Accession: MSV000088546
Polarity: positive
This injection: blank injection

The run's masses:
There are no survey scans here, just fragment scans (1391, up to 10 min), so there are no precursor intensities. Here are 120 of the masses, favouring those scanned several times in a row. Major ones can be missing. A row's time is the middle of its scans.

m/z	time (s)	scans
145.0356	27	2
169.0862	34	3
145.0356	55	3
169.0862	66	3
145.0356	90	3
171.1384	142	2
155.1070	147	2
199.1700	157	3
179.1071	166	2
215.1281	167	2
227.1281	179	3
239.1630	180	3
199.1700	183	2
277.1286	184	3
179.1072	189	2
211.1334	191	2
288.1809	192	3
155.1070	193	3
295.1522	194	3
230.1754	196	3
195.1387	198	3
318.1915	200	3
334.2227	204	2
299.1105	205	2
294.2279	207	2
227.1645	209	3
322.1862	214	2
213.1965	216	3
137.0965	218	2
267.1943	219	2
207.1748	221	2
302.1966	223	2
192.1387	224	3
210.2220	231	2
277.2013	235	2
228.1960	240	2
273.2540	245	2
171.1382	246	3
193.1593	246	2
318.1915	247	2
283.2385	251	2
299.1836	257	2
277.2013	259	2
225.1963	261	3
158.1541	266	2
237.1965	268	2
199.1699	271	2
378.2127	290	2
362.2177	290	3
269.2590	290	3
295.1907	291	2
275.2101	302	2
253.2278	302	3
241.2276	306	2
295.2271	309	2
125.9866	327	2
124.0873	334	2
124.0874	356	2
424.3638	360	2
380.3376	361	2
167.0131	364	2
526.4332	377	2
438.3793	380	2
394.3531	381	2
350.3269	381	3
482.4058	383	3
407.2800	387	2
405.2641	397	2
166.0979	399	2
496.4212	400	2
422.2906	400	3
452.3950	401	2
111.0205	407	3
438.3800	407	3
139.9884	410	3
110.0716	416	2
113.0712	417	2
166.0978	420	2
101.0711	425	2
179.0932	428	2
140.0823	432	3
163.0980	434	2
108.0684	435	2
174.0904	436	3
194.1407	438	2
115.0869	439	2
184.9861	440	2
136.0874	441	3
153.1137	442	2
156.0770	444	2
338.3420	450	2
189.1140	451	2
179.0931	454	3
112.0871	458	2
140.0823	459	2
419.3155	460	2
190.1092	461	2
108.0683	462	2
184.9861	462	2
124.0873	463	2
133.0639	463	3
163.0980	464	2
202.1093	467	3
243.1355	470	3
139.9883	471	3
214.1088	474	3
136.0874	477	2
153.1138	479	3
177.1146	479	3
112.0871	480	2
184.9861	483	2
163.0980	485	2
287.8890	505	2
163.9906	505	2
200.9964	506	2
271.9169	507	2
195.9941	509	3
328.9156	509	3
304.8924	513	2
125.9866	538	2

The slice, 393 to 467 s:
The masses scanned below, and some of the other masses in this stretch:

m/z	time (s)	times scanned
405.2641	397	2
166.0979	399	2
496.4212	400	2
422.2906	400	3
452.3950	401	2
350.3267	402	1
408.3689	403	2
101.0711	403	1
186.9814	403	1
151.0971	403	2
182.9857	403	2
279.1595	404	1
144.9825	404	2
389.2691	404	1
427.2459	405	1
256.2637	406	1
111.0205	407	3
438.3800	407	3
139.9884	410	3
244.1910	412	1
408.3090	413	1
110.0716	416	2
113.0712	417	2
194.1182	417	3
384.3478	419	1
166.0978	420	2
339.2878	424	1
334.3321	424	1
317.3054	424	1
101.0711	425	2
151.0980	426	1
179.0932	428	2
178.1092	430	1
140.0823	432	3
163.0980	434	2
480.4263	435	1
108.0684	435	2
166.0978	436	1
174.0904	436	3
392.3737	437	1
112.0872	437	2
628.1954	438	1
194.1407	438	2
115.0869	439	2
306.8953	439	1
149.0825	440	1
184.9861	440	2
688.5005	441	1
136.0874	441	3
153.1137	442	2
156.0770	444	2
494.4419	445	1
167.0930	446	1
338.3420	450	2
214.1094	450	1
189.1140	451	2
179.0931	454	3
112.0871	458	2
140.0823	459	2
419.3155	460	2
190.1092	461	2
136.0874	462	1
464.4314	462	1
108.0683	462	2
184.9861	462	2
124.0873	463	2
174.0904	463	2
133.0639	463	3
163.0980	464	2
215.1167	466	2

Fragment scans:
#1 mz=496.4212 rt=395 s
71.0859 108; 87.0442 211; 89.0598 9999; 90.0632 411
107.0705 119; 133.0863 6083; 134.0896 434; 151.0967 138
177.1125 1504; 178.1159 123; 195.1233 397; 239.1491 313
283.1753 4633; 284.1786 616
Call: Likely formula C26H54O7 ([M+NH4]+, ion C26H58NO7+). Estimated probability 0.92.
Annotated peaks: 283.1753 C12H27O7+

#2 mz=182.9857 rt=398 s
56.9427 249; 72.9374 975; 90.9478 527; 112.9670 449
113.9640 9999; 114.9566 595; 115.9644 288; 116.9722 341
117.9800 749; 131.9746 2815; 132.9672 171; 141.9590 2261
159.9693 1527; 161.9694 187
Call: Likely inorganic or metal-containing ion. Estimated probability 0.80.

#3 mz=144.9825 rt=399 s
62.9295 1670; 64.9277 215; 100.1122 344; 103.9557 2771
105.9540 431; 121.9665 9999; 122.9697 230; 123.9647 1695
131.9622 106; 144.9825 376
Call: Likely inorganic or metal-containing ion. Estimated probability 0.80.

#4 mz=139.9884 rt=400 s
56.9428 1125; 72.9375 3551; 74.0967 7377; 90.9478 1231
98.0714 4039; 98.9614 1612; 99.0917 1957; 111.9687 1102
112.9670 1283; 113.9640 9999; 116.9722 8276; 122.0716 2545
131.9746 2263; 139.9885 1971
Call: Likely inorganic or metal-containing ion. This scan alone may not settle the call. Estimated probability 0.78.

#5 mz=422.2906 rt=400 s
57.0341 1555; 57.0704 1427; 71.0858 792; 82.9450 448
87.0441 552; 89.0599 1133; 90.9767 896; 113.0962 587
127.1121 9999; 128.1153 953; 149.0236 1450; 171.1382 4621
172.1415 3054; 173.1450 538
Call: Tentative composition C24H40NO5+. Estimated probability 0.51.
Annotated peaks: 57.0341 C3H5O+ | 57.0704 C4H9+ | 71.0858 C5H11+ | 87.0441 C4H7O2+ | 113.0962 C7H13O+ | 127.1121 C8H15O+ | 149.0236 C8H5O3+ | 171.1382 C10H19O2+

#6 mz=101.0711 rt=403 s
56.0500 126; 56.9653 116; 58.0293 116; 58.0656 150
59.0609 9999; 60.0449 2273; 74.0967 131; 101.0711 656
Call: Likely formula C4H8N2O ([M+H]+, ion C4H9N2O+). Estimated probability 0.82. Class: Carboxylic acids and derivatives.
Candidates for C4H8N2O [M+H]+, with the chance of each: N-(1-aminoethylidene)acetamide, CC(=O)N=C(C)N: 0.20 | N-(methyliminomethyl)acetamide, CN=CNC(C)=O: 0.05 | not listed: 0.75
Annotated peaks: 59.0609 C2H7N2+ (loss of C2H2O) | 60.0449 C2H6NO+ (loss of C2H3N) | 101.0711 C4H9N2O+ precursor

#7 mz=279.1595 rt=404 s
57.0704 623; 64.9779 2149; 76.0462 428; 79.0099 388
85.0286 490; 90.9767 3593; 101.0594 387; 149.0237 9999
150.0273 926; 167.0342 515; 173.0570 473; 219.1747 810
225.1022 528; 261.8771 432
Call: Likely formula C16H22O4 ([M+H]+, ion C16H23O4+). Estimated probability 0.87. Class: Benzene and substituted derivatives.
Candidates for C16H22O4 [M+H]+, with the chance of each: Octyl hydrogen phthalate, CCCCCCCCOC(=O)c1ccccc1C(=O)O: 0.21 | Diisobutyl phthalate, CC(C)COC(=O)c1ccccc1C(=O)OCC(C)C: 0.10 | MEHP, CCCCC(CC)COC(=O)c1ccccc1C(=O)O: 0.06 | Dibutyl phthalate, CCCCOC(=O)c1ccccc1C(=O)OCCCC: 0.06 | not listed: 0.57
Annotated peaks: 57.0704 C4H9+ | 85.0286 C4H5O2+ (loss of C12H18O2) | 149.0237 C8H5O3+ (loss of C8H18O) | 167.0342 C8H7O4+ (loss of C8H16)

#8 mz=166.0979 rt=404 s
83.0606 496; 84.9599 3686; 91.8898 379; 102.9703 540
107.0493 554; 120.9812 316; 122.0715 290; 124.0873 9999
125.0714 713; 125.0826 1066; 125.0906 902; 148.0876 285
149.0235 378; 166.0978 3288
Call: Likely formula C8H11N3O ([M+H]+, ion C8H12N3O+). Estimated probability 0.85.
Candidates for C8H11N3O [M+H]+, with the chance of each: N-(2,4-diaminophenyl)acetamide, CC(=O)Nc1ccc(N)cc1N: 0.08 | CC(=O)Nc1cnc(C)nc1C (in silico): 0.05 | N-(2,5-dimethylpyrimidin-4-yl)acetamide, CC(=O)Nc1nc(C)ncc1C (in silico): 0.03 | not listed: 0.84
Annotated peaks: 83.0606 C4H7N2+ (loss of C4H5NO) | 107.0493 C7H7O+ (loss of CH5N3) | 124.0873 C6H10N3+ (loss of C2H2O) | 125.0714 C6H9N2O+ (loss of C2H3N) | 166.0978 C8H12N3O+ precursor

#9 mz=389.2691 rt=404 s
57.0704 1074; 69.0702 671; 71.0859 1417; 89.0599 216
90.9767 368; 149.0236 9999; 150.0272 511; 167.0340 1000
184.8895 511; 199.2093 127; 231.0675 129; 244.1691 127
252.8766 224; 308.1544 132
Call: Likely formula C24H36O4 ([M+H]+, ion C24H37O4+). Estimated probability 0.88.
Candidates for C24H36O4 [M+H]+, with the chance of each: 2-O-(2-cyclohexylethyl) 1-O-octyl benzene-1,2-dicarboxylate, CCCCCCCCOC(=O)c1ccccc1C(=O)OCCC1CCCCC1: 0.14 | CCCCC(CC)COC(=O)c1ccccc1C(=O)OCCC1CCCCC1: 0.14 | 2-O-(2-ethylcyclohexyl) 1-O-octyl benzene-1,2-dicarboxylate, CCCCCCCCOC(=O)c1ccccc1C(=O)OC1CCCCC1CC: 0.05 | not listed: 0.67
Annotated peaks: 57.0704 C4H9+ | 69.0702 C5H9+ | 71.0859 C5H11+ | 149.0236 C8H5O3+ | 167.0340 C8H7O4+

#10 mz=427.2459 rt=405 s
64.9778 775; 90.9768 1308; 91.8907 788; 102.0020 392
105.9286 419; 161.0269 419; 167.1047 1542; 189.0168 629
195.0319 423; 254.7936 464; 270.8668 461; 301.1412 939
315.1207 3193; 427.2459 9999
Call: Tentative composition C24H36NaO5+.

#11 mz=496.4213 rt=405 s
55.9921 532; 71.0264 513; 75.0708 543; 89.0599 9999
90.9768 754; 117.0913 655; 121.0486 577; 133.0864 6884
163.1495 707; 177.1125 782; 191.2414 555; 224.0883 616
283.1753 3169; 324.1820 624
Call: Likely formula C26H54O7 ([M+NH4]+, ion C26H58NO7+). Estimated probability 0.88.
Annotated peaks: 117.0913 C6H13O2+ | 163.1495 C12H19+ | 283.1753 C12H27O7+

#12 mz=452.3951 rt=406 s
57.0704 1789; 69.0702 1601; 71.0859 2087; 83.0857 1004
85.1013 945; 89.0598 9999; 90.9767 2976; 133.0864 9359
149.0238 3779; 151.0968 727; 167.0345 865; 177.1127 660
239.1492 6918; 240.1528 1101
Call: Likely CCCCCCCCCCCCCCOCCOCCOCCOCCOCCO or a close isomer (C24H50O6, [M+NH4]+). Estimated probability 0.71.
Annotated peaks: 57.0704 C4H9+ | 69.0702 C5H9+ | 71.0859 C5H11+ | 83.0857 C6H11+ | 85.1013 C6H13+ | 151.0968 C6H15O4+ | 239.1492 C10H23O6+

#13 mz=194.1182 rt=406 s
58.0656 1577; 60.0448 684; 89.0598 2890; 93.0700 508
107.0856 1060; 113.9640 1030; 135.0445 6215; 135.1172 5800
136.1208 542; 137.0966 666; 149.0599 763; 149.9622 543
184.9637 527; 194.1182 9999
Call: Tentative composition C11H16NO2+. Estimated probability 0.80.
Annotated peaks: 58.0656 C3H8N+ (loss of C8H8O2) | 60.0448 C2H6NO+ (loss of C9H10O) | 93.0700 C7H9+ (loss of C4H7NO2) | 107.0856 C8H11+ (loss of C3H5NO2) | 135.0445 C8H7O2+ (loss of C3H9N) | 135.1172 C10H15+ (loss of CHNO2) | 137.0966 C9H13O+ (loss of C2H3NO) | 149.0599 C9H9O2+ (loss of C2H7N) | 194.1182 C11H16NO2+ precursor

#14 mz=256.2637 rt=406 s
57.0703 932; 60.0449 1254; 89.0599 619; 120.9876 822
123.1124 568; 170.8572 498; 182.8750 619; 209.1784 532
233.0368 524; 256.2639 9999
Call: Likely formula C16H33NO ([M+H]+, ion C16H34NO+).

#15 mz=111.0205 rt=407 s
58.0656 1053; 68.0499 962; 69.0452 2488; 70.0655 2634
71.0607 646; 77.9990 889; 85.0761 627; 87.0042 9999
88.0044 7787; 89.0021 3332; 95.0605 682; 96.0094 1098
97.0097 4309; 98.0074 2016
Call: Unassigned.

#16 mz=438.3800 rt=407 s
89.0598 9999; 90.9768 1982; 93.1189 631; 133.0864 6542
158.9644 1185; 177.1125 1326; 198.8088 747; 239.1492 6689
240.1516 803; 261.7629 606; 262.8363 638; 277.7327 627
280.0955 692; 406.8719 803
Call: Likely formula C23H48O6 ([M+NH4]+, ion C23H52NO6+). Estimated probability 0.87. Class: Organooxygen compounds.
Candidates for C23H48O6 [M+NH4]+, with the chance of each: 2-[2-[2-[2-(2-tridecoxyethoxy)ethoxy]ethoxy]ethoxy]ethanol, CCCCCCCCCCCCCOCCOCCOCCOCCOCCO: 0.13 | CCCCCCCCCCCC(C)OCCOCCOCCOCCOCCO (in silico): 0.08 | CCCCCCCC(CCCCC)OCCOCCOCCOCCOCCO: 0.03 | not listed: 0.76
Annotated peaks: 239.1492 C10H23O6+ (loss of C13H29N)

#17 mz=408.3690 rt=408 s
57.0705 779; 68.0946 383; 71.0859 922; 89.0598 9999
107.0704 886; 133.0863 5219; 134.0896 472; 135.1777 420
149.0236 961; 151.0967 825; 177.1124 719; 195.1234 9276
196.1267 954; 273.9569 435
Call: Tentatively 2-[2-[2-(2-tetradecoxyethoxy)ethoxy]ethoxy]ethanol, CCCCCCCCCCCCCCOCCOCCOCCOCCO or a related isomer (C22H46O5, [M+NH4]+). Estimated probability 0.63. Class: Organooxygen compounds.
Annotated peaks: 57.0705 C4H9+ | 71.0859 C5H11+ | 107.0704 C4H11O3+ | 151.0967 C6H15O4+ | 195.1234 C8H19O5+

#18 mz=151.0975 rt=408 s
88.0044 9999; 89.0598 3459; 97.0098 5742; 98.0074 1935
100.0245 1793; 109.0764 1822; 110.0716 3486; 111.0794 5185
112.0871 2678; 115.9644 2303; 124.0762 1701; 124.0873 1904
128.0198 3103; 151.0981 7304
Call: Tentative composition C7H11N4+. This scan alone may not settle the call.

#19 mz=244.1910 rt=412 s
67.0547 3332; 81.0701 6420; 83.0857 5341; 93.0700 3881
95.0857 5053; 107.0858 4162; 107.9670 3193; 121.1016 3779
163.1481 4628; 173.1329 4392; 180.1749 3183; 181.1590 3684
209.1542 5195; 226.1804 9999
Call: Composition C13H26NO3+; not identified further. Estimated probability 1.00.
Candidates for C13H25NO3 [M+H]+, with the chance of each: 13-amino-13-oxotridecanoic acid, NC(=O)CCCCCCCCCCCC(=O)O (in silico): 0.13 | not listed: 0.87
Annotated peaks: 67.0547 C5H7+ (loss of C8H19NO3) | 81.0701 C6H9+ (loss of C7H17NO3) | 83.0857 C6H11+ (loss of C7H15NO3) | 93.0700 C7H9+ | 95.0857 C7H11+ (loss of C6H15NO3) | 107.0858 C8H11+ | 121.1016 C9H13+ | 163.1481 C12H19+ | 173.1329 C13H17+ | 180.1749 C12H22N+ (loss of CH2O2 + H2O) | 181.1590 C12H21O+ (loss of CH5NO2) | 209.1542 C13H21O2+ (loss of H2O + NH3) | 226.1804 C13H24NO2+ (loss of H2O)

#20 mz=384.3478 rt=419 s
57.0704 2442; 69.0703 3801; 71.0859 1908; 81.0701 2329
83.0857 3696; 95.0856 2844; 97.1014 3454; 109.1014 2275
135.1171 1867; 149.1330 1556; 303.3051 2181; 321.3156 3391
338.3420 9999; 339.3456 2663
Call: Likely formula C23H45NO3 ([M+H]+, ion C23H46NO3+). Estimated probability 0.98.
Annotated peaks: 57.0704 C4H9+ | 69.0703 C5H9+ | 71.0859 C5H11+ | 81.0701 C6H9+ | 83.0857 C6H11+ | 95.0856 C7H11+ | 97.1014 C7H13+ | 109.1014 C8H13+ | 135.1171 C10H15+ | 149.1330 C11H17+ | 303.3051 C22H39+ | 321.3156 C22H41O+ (loss of CH5NO2) | 338.3420 C22H44NO+ (loss of CH2O2)

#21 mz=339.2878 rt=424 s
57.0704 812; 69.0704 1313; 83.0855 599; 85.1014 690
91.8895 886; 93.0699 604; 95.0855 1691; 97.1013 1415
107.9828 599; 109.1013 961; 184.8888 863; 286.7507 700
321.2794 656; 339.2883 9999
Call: Likely formula C19H40O3 ([M+Na]+, ion C19H40NaO3+). Another ion of the same compound would help confirm this. Estimated probability 0.92.
Annotated peaks: 57.0704 C4H9+ | 69.0704 C5H9+ | 83.0855 C6H11+ | 85.1014 C6H13+ | 93.0699 C7H9+ | 95.0855 C7H11+ | 97.1013 C7H13+ | 109.1013 C8H13+ | 339.2883 C19H40NaO3+ precursor

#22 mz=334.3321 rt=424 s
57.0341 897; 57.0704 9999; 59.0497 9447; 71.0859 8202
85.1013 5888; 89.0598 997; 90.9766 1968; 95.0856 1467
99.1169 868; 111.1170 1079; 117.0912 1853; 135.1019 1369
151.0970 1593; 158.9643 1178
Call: Comes out with scan 21, and together they fit one molecule, C19H40O3, as [M+Na]+ there and [M+NH4]+ here. The ion is then C19H44NO3+.
Annotated peaks: 57.0341 C3H5O+ | 57.0704 C4H9+ | 59.0497 C3H7O+ | 71.0859 C5H11+ | 85.1013 C6H13+ | 95.0856 C7H11+ | 99.1169 C7H15+ | 111.1170 C8H15+ | 117.0912 C6H13O2+ | 135.1019 C6H15O3+ (loss of C13H29N)

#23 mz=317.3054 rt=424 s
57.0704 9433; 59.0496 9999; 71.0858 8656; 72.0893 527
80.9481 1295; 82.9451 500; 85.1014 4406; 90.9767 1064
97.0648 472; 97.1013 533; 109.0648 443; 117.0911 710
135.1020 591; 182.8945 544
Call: Appears at about the same time as scan 21, and the two masses fit one molecule, C19H40O3, as [M+Na]+ there and [M+H]+ here. So this ion is probably C19H41O3+.
Annotated peaks: 57.0704 C4H9+ | 59.0496 C3H7O+ | 71.0858 C5H11+ | 85.1014 C6H13+ | 97.0648 C6H9O+ | 97.1013 C7H13+ | 117.0911 C6H13O2+ | 135.1020 C6H15O3+ (loss of C13H26)

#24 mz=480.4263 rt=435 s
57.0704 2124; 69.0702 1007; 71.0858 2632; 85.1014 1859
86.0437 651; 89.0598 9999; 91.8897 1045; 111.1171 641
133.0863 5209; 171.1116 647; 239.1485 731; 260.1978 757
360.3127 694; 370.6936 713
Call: Likely formula C26H54O6 ([M+NH4]+, ion C26H58NO6+). Estimated probability 0.94. Class: Organooxygen compounds.
Candidates for C26H54O6 [M+NH4]+, with the chance of each: 2-[2-[2-[2-(2-hexadecoxyethoxy)ethoxy]ethoxy]ethoxy]ethanol, CCCCCCCCCCCCCCCCOCCOCCOCCOCCOCCO: 0.48 | not listed: 0.52
Annotated peaks: 57.0704 C4H9+ | 69.0702 C5H9+ | 71.0858 C5H11+ | 85.1014 C6H13+ | 111.1171 C8H15+ | 239.1485 C10H23O6+

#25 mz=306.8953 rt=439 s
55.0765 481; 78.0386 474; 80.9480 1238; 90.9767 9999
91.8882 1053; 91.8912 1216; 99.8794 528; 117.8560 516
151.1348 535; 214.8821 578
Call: Likely inorganic or metal-containing ion. Estimated probability 0.65.

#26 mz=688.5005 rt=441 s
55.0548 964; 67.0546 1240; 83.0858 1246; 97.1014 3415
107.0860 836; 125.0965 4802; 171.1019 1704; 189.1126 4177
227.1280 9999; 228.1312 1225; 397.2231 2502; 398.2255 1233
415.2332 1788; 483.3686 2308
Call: Tentative composition C37H70NO10+.
Annotated peaks: 55.0548 C4H7+ | 67.0546 C5H7+ | 83.0858 C6H11+ | 97.1014 C7H13+ | 107.0860 C8H11+ | 125.0965 C8H13O+ | 171.1019 C9H15O3+ | 189.1126 C9H17O4+ | 227.1280 C12H19O4+ | 415.2332 C21H35O8+ | 483.3686 C28H51O6+

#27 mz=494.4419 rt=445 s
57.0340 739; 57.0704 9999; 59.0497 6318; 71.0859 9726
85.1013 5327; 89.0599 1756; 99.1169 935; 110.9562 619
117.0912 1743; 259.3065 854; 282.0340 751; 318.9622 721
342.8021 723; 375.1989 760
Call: Likely formula C27H56O6 ([M+NH4]+, ion C27H60NO6+). Estimated probability 0.97. Class: Organooxygen compounds.
Candidates for C27H56O6 [M+NH4]+, with the chance of each: CCCCCCCCCCCCOCC(C)OCC(C)OCC(C)OCC(C)OCC(C)O (in silico): 0.19 | CCCCCCCCCCCCOC(C)COC(C)COC(C)COC(C)COC(C)CO: 0.12 | not listed: 0.69
Annotated peaks: 57.0340 C3H5O+ | 57.0704 C4H9+ | 59.0497 C3H7O+ | 71.0859 C5H11+ | 85.1013 C6H13+ | 99.1169 C7H15+ | 117.0912 C6H13O2+

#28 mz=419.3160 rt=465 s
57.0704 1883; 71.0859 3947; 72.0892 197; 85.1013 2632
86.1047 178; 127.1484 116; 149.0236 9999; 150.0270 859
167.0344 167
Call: Formula C26H42O4 ([M+H]+), rings plus double bonds: 6. No structure assigned.
Annotated peaks: 57.0704 C4H9+ | 71.0859 C5H11+ | 85.1013 C6H13+ | 149.0236 C8H5O3+

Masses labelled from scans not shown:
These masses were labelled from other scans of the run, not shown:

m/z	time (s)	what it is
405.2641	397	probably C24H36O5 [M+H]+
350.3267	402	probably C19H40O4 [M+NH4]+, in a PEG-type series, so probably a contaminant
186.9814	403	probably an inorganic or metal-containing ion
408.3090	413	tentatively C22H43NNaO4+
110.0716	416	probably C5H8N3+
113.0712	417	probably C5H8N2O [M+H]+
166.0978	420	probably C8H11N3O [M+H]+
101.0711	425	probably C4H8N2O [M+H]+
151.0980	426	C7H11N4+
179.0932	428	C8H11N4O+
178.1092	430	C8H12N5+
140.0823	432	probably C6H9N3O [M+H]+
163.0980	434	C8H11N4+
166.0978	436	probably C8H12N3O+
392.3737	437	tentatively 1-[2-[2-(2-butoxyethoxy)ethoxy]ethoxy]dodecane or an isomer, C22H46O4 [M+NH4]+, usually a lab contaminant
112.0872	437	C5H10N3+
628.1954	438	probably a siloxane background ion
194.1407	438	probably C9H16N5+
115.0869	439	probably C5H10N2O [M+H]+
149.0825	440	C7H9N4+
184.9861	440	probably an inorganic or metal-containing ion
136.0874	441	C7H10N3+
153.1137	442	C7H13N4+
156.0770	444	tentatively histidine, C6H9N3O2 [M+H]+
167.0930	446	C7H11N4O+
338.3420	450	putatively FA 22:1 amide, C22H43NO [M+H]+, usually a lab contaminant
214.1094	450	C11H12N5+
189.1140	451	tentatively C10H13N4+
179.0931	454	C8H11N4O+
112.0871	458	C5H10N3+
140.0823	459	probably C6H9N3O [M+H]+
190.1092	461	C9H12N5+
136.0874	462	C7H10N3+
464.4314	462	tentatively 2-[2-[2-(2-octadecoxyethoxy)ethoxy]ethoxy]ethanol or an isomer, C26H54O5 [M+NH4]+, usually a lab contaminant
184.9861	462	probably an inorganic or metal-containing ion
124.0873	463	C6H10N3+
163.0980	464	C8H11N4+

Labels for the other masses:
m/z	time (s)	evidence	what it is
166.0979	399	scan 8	probably C8H11N3O [M+H]+
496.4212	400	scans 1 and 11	probably C26H54O7 [M+NH4]+, in a PEG-type series, so probably a contaminant
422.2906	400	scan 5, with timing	probably [M+NH4]+ of the molecule that gives 405.2641 (C24H36O5)
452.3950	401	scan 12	likely CCCCCCCCCCCCCCOCCOCCOCCOCCOCCO or an isomer, C24H50O6 [M+NH4]+, usually a lab contaminant
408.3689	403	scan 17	tentatively 2-[2-[2-(2-tetradecoxyethoxy)ethoxy]ethoxy]ethanol or an isomer, C22H46O5 [M+NH4]+, usually a lab contaminant
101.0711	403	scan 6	probably C4H8N2O [M+H]+
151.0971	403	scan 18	tentatively C7H11N4+
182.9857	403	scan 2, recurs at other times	probably an inorganic or metal-containing ion (perhaps background, or a peak's tail)
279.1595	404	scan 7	probably C16H22O4 [M+H]+
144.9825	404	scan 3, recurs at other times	probably an inorganic or metal-containing ion (perhaps background, or a peak's tail)
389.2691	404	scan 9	probably C24H36O4 [M+H]+
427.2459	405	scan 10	tentatively C24H36NaO5+
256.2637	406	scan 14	probably C16H33NO [M+H]+
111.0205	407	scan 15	unknown
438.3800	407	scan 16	probably C23H48O6 [M+NH4]+, in a PEG-type series, so probably a contaminant
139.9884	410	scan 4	probably an inorganic or metal-containing ion
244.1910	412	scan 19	C13H26NO3+
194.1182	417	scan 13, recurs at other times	tentatively C11H16NO2+ (perhaps background, or a peak's tail)
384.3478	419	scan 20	probably C23H45NO3 [M+H]+
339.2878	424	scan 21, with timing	probably [M+Na]+ of the molecule that gives 317.3054 (C19H40O3)
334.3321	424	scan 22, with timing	probably [M+NH4]+ of the molecule that gives 317.3054 (C19H40O3)
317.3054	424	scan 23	probably C19H40O3 [M+H]+
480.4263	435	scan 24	probably C26H54O6 [M+NH4]+
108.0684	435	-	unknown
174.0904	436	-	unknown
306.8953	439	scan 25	probably an inorganic or metal-containing ion
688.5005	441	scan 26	tentatively C37H70NO10+
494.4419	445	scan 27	probably C27H56O6 [M+NH4]+
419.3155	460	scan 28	probably C26H42O4 [M+H]+
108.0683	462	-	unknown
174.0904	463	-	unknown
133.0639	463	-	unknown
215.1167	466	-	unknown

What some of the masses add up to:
- At 397 s, 2 masses probably come from one molecule, C24H36O5: 405.2641 [M+H]+ and 422.2906 [M+NH4]+.
- At 424 s, 3 masses probably come from one molecule, C19H40O3: 317.3054 [M+H]+, 339.2878 [M+Na]+ and 334.3321 [M+NH4]+.